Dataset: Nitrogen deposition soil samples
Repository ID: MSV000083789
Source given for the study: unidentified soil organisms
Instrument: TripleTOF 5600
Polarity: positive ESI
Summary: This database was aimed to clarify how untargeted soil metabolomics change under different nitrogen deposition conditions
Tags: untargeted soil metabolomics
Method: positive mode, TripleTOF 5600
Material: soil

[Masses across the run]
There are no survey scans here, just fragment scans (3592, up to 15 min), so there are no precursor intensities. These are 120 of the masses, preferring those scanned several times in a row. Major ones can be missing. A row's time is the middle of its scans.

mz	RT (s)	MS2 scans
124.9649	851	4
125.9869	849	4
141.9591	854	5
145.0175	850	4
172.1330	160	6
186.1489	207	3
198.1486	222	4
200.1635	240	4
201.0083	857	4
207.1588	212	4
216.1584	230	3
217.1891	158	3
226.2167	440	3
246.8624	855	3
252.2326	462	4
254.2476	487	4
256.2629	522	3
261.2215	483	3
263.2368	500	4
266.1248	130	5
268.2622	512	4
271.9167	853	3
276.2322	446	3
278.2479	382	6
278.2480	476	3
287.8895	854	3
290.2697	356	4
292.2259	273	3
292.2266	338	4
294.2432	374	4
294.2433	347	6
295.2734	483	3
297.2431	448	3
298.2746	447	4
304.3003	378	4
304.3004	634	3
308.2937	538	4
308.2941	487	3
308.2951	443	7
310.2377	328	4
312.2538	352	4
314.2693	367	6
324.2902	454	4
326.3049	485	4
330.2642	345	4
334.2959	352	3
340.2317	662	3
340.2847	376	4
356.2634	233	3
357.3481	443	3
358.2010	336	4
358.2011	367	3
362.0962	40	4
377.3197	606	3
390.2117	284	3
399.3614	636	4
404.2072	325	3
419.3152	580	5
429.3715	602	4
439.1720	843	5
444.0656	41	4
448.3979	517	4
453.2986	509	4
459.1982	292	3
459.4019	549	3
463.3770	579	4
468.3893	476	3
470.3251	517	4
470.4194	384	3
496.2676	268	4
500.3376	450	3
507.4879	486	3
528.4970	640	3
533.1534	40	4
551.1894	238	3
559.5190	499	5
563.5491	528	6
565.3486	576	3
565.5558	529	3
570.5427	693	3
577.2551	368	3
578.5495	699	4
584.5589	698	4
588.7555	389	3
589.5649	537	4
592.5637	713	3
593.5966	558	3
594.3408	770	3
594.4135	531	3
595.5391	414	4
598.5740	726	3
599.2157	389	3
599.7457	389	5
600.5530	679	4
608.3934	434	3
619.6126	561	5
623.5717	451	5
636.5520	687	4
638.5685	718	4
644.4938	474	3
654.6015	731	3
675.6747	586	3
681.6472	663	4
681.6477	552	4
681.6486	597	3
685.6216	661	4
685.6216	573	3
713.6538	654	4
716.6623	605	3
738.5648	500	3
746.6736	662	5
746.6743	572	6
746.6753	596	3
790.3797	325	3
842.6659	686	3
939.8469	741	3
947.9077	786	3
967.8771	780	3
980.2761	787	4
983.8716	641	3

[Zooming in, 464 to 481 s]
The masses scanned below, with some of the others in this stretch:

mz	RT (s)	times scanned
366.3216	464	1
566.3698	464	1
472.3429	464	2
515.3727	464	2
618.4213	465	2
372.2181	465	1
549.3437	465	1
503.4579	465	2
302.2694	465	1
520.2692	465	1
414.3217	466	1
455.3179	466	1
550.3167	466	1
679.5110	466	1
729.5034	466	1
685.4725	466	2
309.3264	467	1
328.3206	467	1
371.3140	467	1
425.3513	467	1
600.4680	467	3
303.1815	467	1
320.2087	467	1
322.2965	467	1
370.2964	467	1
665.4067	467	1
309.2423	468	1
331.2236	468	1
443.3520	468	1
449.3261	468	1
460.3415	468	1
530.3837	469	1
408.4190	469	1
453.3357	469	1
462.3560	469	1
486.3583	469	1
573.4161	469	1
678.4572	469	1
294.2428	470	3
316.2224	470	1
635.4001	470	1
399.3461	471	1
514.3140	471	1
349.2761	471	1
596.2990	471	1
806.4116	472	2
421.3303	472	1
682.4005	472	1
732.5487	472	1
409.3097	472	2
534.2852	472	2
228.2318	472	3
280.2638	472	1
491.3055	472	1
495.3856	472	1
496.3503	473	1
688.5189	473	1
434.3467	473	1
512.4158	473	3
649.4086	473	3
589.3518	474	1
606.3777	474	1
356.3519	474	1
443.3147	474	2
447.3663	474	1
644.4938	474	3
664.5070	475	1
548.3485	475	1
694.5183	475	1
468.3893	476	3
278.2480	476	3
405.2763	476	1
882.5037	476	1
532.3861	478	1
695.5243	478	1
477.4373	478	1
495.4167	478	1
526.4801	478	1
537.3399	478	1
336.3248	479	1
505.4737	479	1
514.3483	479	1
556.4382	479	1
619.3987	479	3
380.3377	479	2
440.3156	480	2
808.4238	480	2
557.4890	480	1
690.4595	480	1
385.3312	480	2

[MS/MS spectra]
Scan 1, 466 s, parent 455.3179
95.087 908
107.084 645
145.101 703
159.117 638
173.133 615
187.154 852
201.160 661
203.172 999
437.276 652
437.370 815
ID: Fragments with one fitting formula: 173.133 C13H17+, 159.117 C12H15+, 95.087 C7H11+.

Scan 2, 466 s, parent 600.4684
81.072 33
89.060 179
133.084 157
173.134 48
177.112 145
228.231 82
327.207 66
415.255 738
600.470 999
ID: Likely Polidocanol, CCCCCCCCCCCCOCCOCCOCCOCCOCCOCCOCCOCCOCCO or a close isomer (C30H62O10, [M+NH4]+).
Annotated peaks:
- 89.060 C4H9O2+
- 177.112 C8H17O4+
- 228.231 C14H30NO+
- 415.255 C18H39O10+
- 600.470 C30H66NO10+ precursor

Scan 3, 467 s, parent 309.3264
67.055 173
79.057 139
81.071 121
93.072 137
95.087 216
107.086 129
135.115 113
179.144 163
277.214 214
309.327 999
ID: Fragments with one fitting formula: 107.086 C8H11+, 95.087 C7H11+, 81.071 C6H9+, 67.055 C5H7+.

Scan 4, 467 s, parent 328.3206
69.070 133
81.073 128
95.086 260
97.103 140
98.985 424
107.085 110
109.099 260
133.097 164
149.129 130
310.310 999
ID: Ion formula C20H42NO2+; adduct and structure open.
Annotated peaks:
- 69.070 C5H9+
- 95.086 C7H11+
- 107.085 C8H11+
- 310.310 C20H40NO+ (H2O lost)

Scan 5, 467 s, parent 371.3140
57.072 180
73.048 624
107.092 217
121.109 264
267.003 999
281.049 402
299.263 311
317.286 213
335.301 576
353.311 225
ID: Not annotated.

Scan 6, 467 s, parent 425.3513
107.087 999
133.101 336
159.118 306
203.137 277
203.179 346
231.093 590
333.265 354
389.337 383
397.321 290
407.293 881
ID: Mass differences fit C2H4 to 397.321. Fragments with one fitting formula: 159.118 C12H15+, 133.101 C10H13+.

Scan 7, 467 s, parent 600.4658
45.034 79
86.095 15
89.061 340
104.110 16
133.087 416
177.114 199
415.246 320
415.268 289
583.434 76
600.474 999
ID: Ion formula C30H66NO10+; adduct and structure open. A better scan would help confirm this.

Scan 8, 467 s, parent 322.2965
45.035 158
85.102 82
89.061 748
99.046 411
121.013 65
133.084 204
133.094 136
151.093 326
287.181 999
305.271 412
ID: C17H40NO4+; most likely C17H36O4 as [M+NH4]+. No structure assigned. Much of the strong signal is not assigned to this ion.

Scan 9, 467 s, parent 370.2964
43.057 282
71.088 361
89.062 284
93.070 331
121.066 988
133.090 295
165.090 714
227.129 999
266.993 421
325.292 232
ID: Ion formula C21H40NO4+; adduct and structure open.
Annotated peaks:
- 93.070 C7H9+
- 121.066 C8H9O+
- 165.090 C10H13O2+
- 227.129 C12H19O4+

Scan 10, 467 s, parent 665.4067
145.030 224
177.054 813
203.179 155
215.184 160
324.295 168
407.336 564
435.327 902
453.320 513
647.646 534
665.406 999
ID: Tentative composition C40H57O8+.
Candidates for C40H56O8 [M+H]+, with the chance of each:
- 3-O-trans-Feruloyleuscaphic acid, COc1cc(C=CC(=O)OC2C(O)CC3(C)C(CCC4(C)C3CC=C3C5C(C(=O)O)(CCC(C)C5(C)O)CCC34C)C2(C)C)ccc1O, p=14%
- COc1ccc(C=CC(=O)OC2C(O)CC3(C)C(CCC4(C)C3CC=C3C5C(C)C(C)CC(C(=O)O)C5C(O)CC34C)C2(C)C)cc1O, p=4%
- none of these, p=82%
Annotated peaks:
- 177.054 C10H9O3+
- 203.179 C15H23+
- 407.336 C22H47O6+
- 435.327 C30H43O2+
- 665.406 C40H57O8+ precursor

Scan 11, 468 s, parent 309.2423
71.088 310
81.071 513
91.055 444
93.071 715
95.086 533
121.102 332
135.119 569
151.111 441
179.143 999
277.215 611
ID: Tentatively the lipid FA 18:3;O methyl ester (C19H32O3, [M+H]+).
Annotated peaks:
- 81.071 C6H9+
- 91.055 C7H7+
- 93.071 C7H9+
- 95.086 C7H11+
- 121.102 C9H13+
- 151.111 C10H15O+
- 179.143 C12H19O+
- 277.215 C18H29O2+ (CH4O lost)

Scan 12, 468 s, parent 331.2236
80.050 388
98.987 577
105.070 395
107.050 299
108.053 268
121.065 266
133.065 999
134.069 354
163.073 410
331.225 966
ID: Comes out with scan 11, and the two masses fit one molecule, C19H32O3, as [M+H]+ there and [M+Na]+ here. So this ion is probably C19H32NaO3+.
Annotated peaks:
- 105.070 C8H9+
- 107.050 C7H7O+
- 121.065 C8H9O+
- 133.065 C9H9O+
- 163.073 C8H12NaO2+
- 331.225 C19H32NaO3+ precursor

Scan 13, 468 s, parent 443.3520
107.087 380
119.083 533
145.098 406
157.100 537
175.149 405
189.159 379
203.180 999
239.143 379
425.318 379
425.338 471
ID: Ion formula C29H47O3+; adduct and structure open.
Annotated peaks:
- 107.087 C8H11+
- 157.100 C12H13+
- 175.149 C13H19+
- 203.180 C15H23+
- 239.143 C17H19O+
- 425.338 C29H45O2+ (H2O lost)

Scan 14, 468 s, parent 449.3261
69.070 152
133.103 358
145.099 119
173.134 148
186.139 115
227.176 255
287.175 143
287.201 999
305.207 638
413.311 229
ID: C27H45O5+; most likely C27H44O5 as [M+H]+. No structure assigned.

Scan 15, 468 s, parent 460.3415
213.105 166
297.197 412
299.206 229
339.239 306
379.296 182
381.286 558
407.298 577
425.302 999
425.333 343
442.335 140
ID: Tentative composition C28H46NO4+.
Annotated peaks:
- 379.296 C27H39O+
- 407.298 C28H39O2+ (2 H2O + NH3 lost)
- 425.302 C28H41O3+ (H2O + NH3 lost)
- 442.335 C28H44NO3+ (H2O lost)

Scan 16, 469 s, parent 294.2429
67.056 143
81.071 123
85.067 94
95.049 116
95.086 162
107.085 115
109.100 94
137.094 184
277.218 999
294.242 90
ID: Tentative composition C18H32NO2+.
Annotated peaks:
- 81.071 C6H9+
- 95.049 C6H7O+
- 95.086 C7H11+
- 107.085 C8H11+
- 109.100 C8H13+
- 277.218 C18H29O2+ (NH3 lost)
- 294.242 C18H32NO2+ precursor

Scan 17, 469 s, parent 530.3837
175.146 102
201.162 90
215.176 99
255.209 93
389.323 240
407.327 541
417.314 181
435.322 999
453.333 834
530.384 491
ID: C32H52NO5+; most likely C32H48O5 as [M+NH4]+. No structure assigned. A better scan would help confirm this.
Annotated peaks:
- 201.162 C15H21+
- 255.209 C19H27+
- 417.314 C30H41O+
- 435.322 C30H43O2+
- 453.333 C30H45O3+ (C2H7NO2 lost)
- 530.384 C32H52NO5+ precursor

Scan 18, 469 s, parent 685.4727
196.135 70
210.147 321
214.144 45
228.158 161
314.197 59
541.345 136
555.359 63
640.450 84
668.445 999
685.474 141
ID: [M+NH4]+ of C35H61N3O9; a weak lead is CCC(C)C1C(=O)OC(C(C)C)C(=O)N(C)C(CC(C)C)C(=O)OC(C(C)C)C(=O)N(C)C(C(C)C)C(=O)OC(C(C)C)C(=O)N1C or something close to it.
Candidates for C35H61N3O9 [M+NH4]+, with the chance of each:
- Enniatin A1, CCC(C)C1C(=O)OC(C(C)C)C(=O)N(C)C(C(C)CC)C(=O)OC(C(C)C)C(=O)N(C)C(C(C)C)C(=O)OC(C(C)C)C(=O)N1C, p=7%
- CCC(C)C1C(=O)OC(C(C)C)C(=O)N(C)C(CC(C)C)C(=O)OC(C(C)C)C(=O)N(C)C(C(C)C)C(=O)OC(C(C)C)C(=O)N1C, p=7%
- CCC(C)C1OC(=O)C(C(C)C)N(C)C(=O)C(C(C)C)OC(=O)C(CC(C)C)N(C)C(=O)C(C(C)C)OC(=O)C(C(C)C)N(C)C1=O, p=5%
- CCC(C)C1OC(=O)C(C(C)C)N(C)C(=O)C(C(C)C)OC(=O)C(C(C)C)N(C)C(=O)C(C(C)C)OC(=O)C(CC(C)C)N(C)C1=O, p=5%
- none of these, p=76%
Annotated peaks:
- 214.144 C11H20NO3+
- 314.197 C16H28NO5+
- 541.345 C28H49N2O8+
- 555.359 C29H51N2O8+
- 640.450 C34H62N3O8+ (CH3NO lost)
- 668.445 C35H62N3O9+ (NH3 lost)
- 685.474 C35H65N4O9+ precursor

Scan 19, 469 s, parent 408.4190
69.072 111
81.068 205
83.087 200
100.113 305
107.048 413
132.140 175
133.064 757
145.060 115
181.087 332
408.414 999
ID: Candidate ion formulas, none certain: C27H54NO+ 0.66. If right, neutral C27H53NO, [M+H]+. Under C27H54NO+: peaks explained: 132.140 C7H18NO+, 100.113 C6H14N+.

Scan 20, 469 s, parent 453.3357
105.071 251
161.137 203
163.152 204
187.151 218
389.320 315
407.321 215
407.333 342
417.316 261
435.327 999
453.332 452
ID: Ion formula C30H45O3+; adduct and structure open.

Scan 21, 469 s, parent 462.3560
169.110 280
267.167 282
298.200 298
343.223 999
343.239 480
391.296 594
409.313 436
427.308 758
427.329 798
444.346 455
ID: Tentative composition C28H48NO4+.

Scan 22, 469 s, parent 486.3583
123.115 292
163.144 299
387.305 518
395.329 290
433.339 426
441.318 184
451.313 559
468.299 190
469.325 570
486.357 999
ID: Tentative composition C30H48NO4+. A better scan would help confirm this.

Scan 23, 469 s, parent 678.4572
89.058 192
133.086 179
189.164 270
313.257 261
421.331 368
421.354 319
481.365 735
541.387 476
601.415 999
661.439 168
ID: Tentative composition C38H64NO9+.
Candidates for C38H60O9 [M+NH4]+, with the chance of each:
- Tsugarioside a, CC(=O)OC1CCC2(C)C3=C(CCC2C1(C)C)C1(C)CCC(C(CCC=C(C)C)C(=O)OC2OC(CO)C(O)C(O)C2O)C1(C)CC3, p=15%
- CC(=O)OC1CCC2(C)C3=C(CCC2C1(C)C)C1(C)CCC(C(C=CCC(C)C)C(=O)OC2OC(CO)C(O)C(O)C2O)C1(C)CC3, p=4%
- none of these, p=81%
Annotated peaks:
- 189.164 C14H21+
- 421.331 C26H45O4+
- 421.354 C23H49O6+
- 481.365 C32H49O3+
- 541.387 C34H53O5+
- 601.415 C36H57O7+ (C2H7NO2 lost)

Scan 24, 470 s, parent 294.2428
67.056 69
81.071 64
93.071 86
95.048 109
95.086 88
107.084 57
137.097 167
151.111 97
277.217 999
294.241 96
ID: Ion formula C18H32NO2+; adduct and structure open. A better scan would help confirm this.
Annotated peaks:
- 81.071 C6H9+
- 93.071 C7H9+
- 95.048 C6H7O+
- 95.086 C7H11+
- 107.084 C8H11+
- 137.097 C9H13O+
- 151.111 C10H15O+
- 277.217 C18H29O2+ (NH3 lost)
- 294.241 C18H32NO2+ precursor

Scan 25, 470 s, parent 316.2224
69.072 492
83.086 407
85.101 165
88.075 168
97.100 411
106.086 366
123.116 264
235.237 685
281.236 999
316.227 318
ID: Tentative composition C18H31NNaO2+. This ion alone may not settle the call.
Annotated peaks:
- 83.086 C6H11+
- 85.101 C6H13+
- 88.075 C4H10NO+
- 97.100 C7H13+
- 106.086 C4H12NO2+
- 316.227 C18H31NNaO2+ precursor

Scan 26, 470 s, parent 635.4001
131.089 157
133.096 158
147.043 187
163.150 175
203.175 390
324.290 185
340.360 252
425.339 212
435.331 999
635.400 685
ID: Fragments with one fitting formula: 133.096 C5H13N2O2+.

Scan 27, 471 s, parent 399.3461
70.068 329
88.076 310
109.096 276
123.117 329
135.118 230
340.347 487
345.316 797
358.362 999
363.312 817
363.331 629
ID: Mass differences fit 3 H2O to 345.316. Fragments with one fitting formula: 123.117 C9H15+, 88.076 C4H10NO+.

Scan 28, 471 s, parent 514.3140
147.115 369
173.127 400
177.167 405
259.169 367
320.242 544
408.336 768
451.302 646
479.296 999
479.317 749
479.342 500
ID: Not annotated.

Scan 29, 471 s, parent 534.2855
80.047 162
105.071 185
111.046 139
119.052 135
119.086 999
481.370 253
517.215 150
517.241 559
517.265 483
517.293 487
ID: Fragments with one fitting formula: 119.086 C9H11+, 105.071 C8H9+.

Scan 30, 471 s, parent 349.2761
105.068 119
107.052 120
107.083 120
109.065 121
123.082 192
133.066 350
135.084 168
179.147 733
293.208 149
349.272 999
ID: Tentative composition C22H37O3+. A better scan would help confirm this.

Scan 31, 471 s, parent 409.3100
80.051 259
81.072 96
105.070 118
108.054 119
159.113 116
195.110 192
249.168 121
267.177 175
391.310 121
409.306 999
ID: Tentative composition C23H41N2O4+. A better scan would help confirm this.

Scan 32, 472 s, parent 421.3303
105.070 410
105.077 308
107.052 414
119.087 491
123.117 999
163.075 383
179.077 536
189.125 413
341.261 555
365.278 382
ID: Fragments with one fitting formula: 119.087 C9H11+, 105.070 C8H9+.

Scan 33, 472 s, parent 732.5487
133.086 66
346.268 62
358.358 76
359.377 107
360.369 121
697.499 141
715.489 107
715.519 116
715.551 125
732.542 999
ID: Tentative composition C36H78NO13+. A better scan would help confirm this.

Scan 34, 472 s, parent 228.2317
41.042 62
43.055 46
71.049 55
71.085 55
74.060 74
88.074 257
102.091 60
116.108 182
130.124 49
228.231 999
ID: Ion formula C14H30NO+; adduct and structure open.
Annotated peaks:
- 43.055 C3H7+
- 71.049 C4H7O+
- 71.085 C5H11+
- 74.060 C3H8NO+
- 102.091 C5H12NO+
- 116.108 C6H14NO+
- 130.124 C7H16NO+ (C7H14 lost)
- 228.231 C14H30NO+ precursor

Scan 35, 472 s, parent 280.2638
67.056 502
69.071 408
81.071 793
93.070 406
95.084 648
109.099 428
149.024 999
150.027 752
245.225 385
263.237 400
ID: Ion formula C18H34NO+; adduct and structure open.
Annotated peaks:
- 67.056 C5H7+
- 69.071 C5H9+
- 81.071 C6H9+
- 93.070 C7H9+
- 95.084 C7H11+
- 245.225 C18H29+ (H2O + NH3 lost)
- 263.237 C18H31O+ (NH3 lost)

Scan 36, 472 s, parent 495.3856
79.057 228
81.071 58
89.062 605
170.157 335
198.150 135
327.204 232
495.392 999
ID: Tentative composition C26H55O8+. This ion alone may not settle the call.

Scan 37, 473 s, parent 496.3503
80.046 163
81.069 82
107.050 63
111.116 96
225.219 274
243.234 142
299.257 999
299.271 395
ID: Tentatively the lipid MGMG 15:0 (C24H46O9, [M+NH4]+). A better scan would help confirm this.
Annotated peaks:
- 81.069 C6H9+
- 107.050 C7H7O+
- 111.116 C8H15+
- 225.219 C15H29O+
- 243.234 C15H31O2+
- 299.257 C18H35O3+
- 299.271 C22H35+

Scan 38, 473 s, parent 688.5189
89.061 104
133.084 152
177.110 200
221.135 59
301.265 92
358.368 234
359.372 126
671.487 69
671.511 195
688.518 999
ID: Tentative composition C34H74NO12+. A better scan would help confirm this.

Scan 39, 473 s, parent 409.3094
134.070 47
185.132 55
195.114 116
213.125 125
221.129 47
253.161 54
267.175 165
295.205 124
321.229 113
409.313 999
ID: Tentative composition C28H41O2+.

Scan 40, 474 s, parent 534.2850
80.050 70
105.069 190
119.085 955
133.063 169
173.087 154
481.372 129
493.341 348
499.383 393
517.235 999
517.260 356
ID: Mass differences fit NH3 to 517.260. Fragments with one fitting formula: 80.050 C5H6N+.

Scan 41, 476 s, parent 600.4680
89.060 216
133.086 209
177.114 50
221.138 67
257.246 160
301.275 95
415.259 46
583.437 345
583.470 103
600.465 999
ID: Likely Polidocanol, CCCCCCCCCCCCOCCOCCOCCOCCOCCOCCOCCOCCOCCO or a close isomer (C30H62O10, [M+NH4]+). Class: Organooxygen compounds.
Annotated peaks:
- 89.060 C4H9O2+
- 133.086 C6H13O3+
- 177.114 C8H17O4+
- 221.138 C10H21O5+
- 257.246 C16H33O2+
- 301.275 C18H37O3+
- 583.437 C30H63O10+ (NH3 lost)
- 600.465 C30H66NO10+ precursor

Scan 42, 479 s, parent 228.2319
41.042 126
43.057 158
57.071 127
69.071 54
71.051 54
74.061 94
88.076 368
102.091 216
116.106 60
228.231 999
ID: Likely Tetradecanamide, CCCCCCCCCCCCCC(N)=O or a close isomer (C14H29NO, [M+H]+).
Annotated peaks:
- 69.071 C5H9+
- 71.051 C4H7O+
- 74.061 C3H8NO+
- 88.076 C4H10NO+
- 102.091 C5H12NO+
- 116.106 C6H14NO+
- 228.231 C14H30NO+ precursor

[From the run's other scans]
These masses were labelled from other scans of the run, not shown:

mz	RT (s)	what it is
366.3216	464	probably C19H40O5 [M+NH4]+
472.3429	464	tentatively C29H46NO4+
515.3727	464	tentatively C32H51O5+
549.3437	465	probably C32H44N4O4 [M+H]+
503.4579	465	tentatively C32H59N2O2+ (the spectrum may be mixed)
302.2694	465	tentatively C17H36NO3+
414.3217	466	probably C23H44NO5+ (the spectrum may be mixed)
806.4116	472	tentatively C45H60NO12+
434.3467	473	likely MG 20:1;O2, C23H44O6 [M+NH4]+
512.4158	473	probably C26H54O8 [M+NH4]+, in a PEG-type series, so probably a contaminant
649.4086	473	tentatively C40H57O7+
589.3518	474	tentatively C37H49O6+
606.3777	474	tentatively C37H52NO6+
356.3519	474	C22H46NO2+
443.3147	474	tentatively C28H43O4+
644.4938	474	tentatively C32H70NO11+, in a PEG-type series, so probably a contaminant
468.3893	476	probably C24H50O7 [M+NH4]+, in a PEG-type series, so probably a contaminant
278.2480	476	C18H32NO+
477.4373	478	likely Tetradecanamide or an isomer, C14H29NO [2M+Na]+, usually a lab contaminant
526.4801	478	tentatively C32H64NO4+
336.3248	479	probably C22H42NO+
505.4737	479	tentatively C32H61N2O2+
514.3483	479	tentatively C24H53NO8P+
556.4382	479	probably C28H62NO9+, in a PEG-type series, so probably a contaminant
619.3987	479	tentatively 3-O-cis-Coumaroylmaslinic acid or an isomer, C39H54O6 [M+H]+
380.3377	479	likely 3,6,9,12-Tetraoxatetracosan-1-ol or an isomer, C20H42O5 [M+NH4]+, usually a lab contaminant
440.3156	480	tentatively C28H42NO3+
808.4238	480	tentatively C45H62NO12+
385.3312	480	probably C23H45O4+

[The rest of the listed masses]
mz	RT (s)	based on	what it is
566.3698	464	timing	probably [M+NH4]+ of the molecule that gives 549.3437 (C32H44N4O4)
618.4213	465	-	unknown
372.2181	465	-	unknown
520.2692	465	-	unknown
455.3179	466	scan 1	unknown
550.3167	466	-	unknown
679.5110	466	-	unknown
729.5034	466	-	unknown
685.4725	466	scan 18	tentatively CCC(C)C1C(=O)OC(C(C)C)C(=O)N(C)C(CC(C)C)C(=O)OC(C(C)C)C(=O)N(C)C(C(C)C)C(=O)OC(C(C)C)C(=O)N1C or an isomer, C35H61N3O9 [M+NH4]+
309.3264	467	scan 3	unknown
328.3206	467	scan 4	C20H42NO2+
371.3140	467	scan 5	unknown
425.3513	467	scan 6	unknown
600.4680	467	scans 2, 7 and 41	likely Polidocanol or an isomer, C30H62O10 [M+NH4]+, usually a lab contaminant
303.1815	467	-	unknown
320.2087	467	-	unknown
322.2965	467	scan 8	probably C17H36O4 [M+NH4]+ (the spectrum may be mixed)
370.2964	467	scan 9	C21H40NO4+
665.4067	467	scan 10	tentatively C40H57O8+
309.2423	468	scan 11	tentatively FA 18:3;O methyl ester, C19H32O3 [M+H]+
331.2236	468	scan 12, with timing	probably [M+Na]+ of the molecule that gives 309.2423 (tentatively FA 18:3;O methyl ester)
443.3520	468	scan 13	C29H47O3+
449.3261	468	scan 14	probably C27H44O5 [M+H]+
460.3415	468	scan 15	tentatively C28H46NO4+
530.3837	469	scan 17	probably C32H48O5 [M+NH4]+
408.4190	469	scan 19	unknown
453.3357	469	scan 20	probably C30H45O3+
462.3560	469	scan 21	tentatively C28H48NO4+
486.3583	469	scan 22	tentatively C30H48NO4+
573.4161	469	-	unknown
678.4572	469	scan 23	tentatively C38H64NO9+
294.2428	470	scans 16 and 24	tentatively C18H32NO2+
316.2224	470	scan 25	tentatively C18H31NNaO2+
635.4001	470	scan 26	unknown
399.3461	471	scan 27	unknown
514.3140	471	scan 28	unknown
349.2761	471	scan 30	tentatively C22H37O3+
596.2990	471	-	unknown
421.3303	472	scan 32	unknown
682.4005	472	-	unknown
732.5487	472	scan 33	tentatively C36H78NO13+, in a PEG-type series, so probably a contaminant
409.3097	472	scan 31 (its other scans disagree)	tentatively C23H41N2O4+
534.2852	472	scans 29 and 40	unknown
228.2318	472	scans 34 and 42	likely Tetradecanamide or an isomer, C14H29NO [M+H]+, usually a lab contaminant
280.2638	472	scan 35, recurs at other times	C18H34NO+ (perhaps background, or a peak's tail)
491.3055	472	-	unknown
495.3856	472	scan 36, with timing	probably [M+H]+ of the molecule that gives 512.4158 (C26H54O8), in a PEG-type series, so probably a contaminant
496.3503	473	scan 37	tentatively MGMG 15:0, C24H46O9 [M+NH4]+
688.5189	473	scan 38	tentatively C34H74NO12+, in a PEG-type series, so probably a contaminant
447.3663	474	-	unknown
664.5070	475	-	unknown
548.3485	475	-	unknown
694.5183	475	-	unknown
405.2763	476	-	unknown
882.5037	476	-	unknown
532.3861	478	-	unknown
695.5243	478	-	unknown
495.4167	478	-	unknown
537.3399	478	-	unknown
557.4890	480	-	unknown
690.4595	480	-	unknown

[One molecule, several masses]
- At 465 s, 2 masses probably come from one molecule, C32H44N4O4: 549.3437 [M+H]+ and 566.3698 [M+NH4]+.
- At 468 s, 2 masses probably come from one molecule, tentatively FA 18:3;O methyl ester (C19H32O3): 309.2423 [M+H]+ and 331.2236 [M+Na]+.
- At 473 s, 2 masses probably come from one molecule, C26H54O8, in a PEG-type series, so probably a contaminant: 512.4158 [M+NH4]+ and 495.3856 [M+H]+.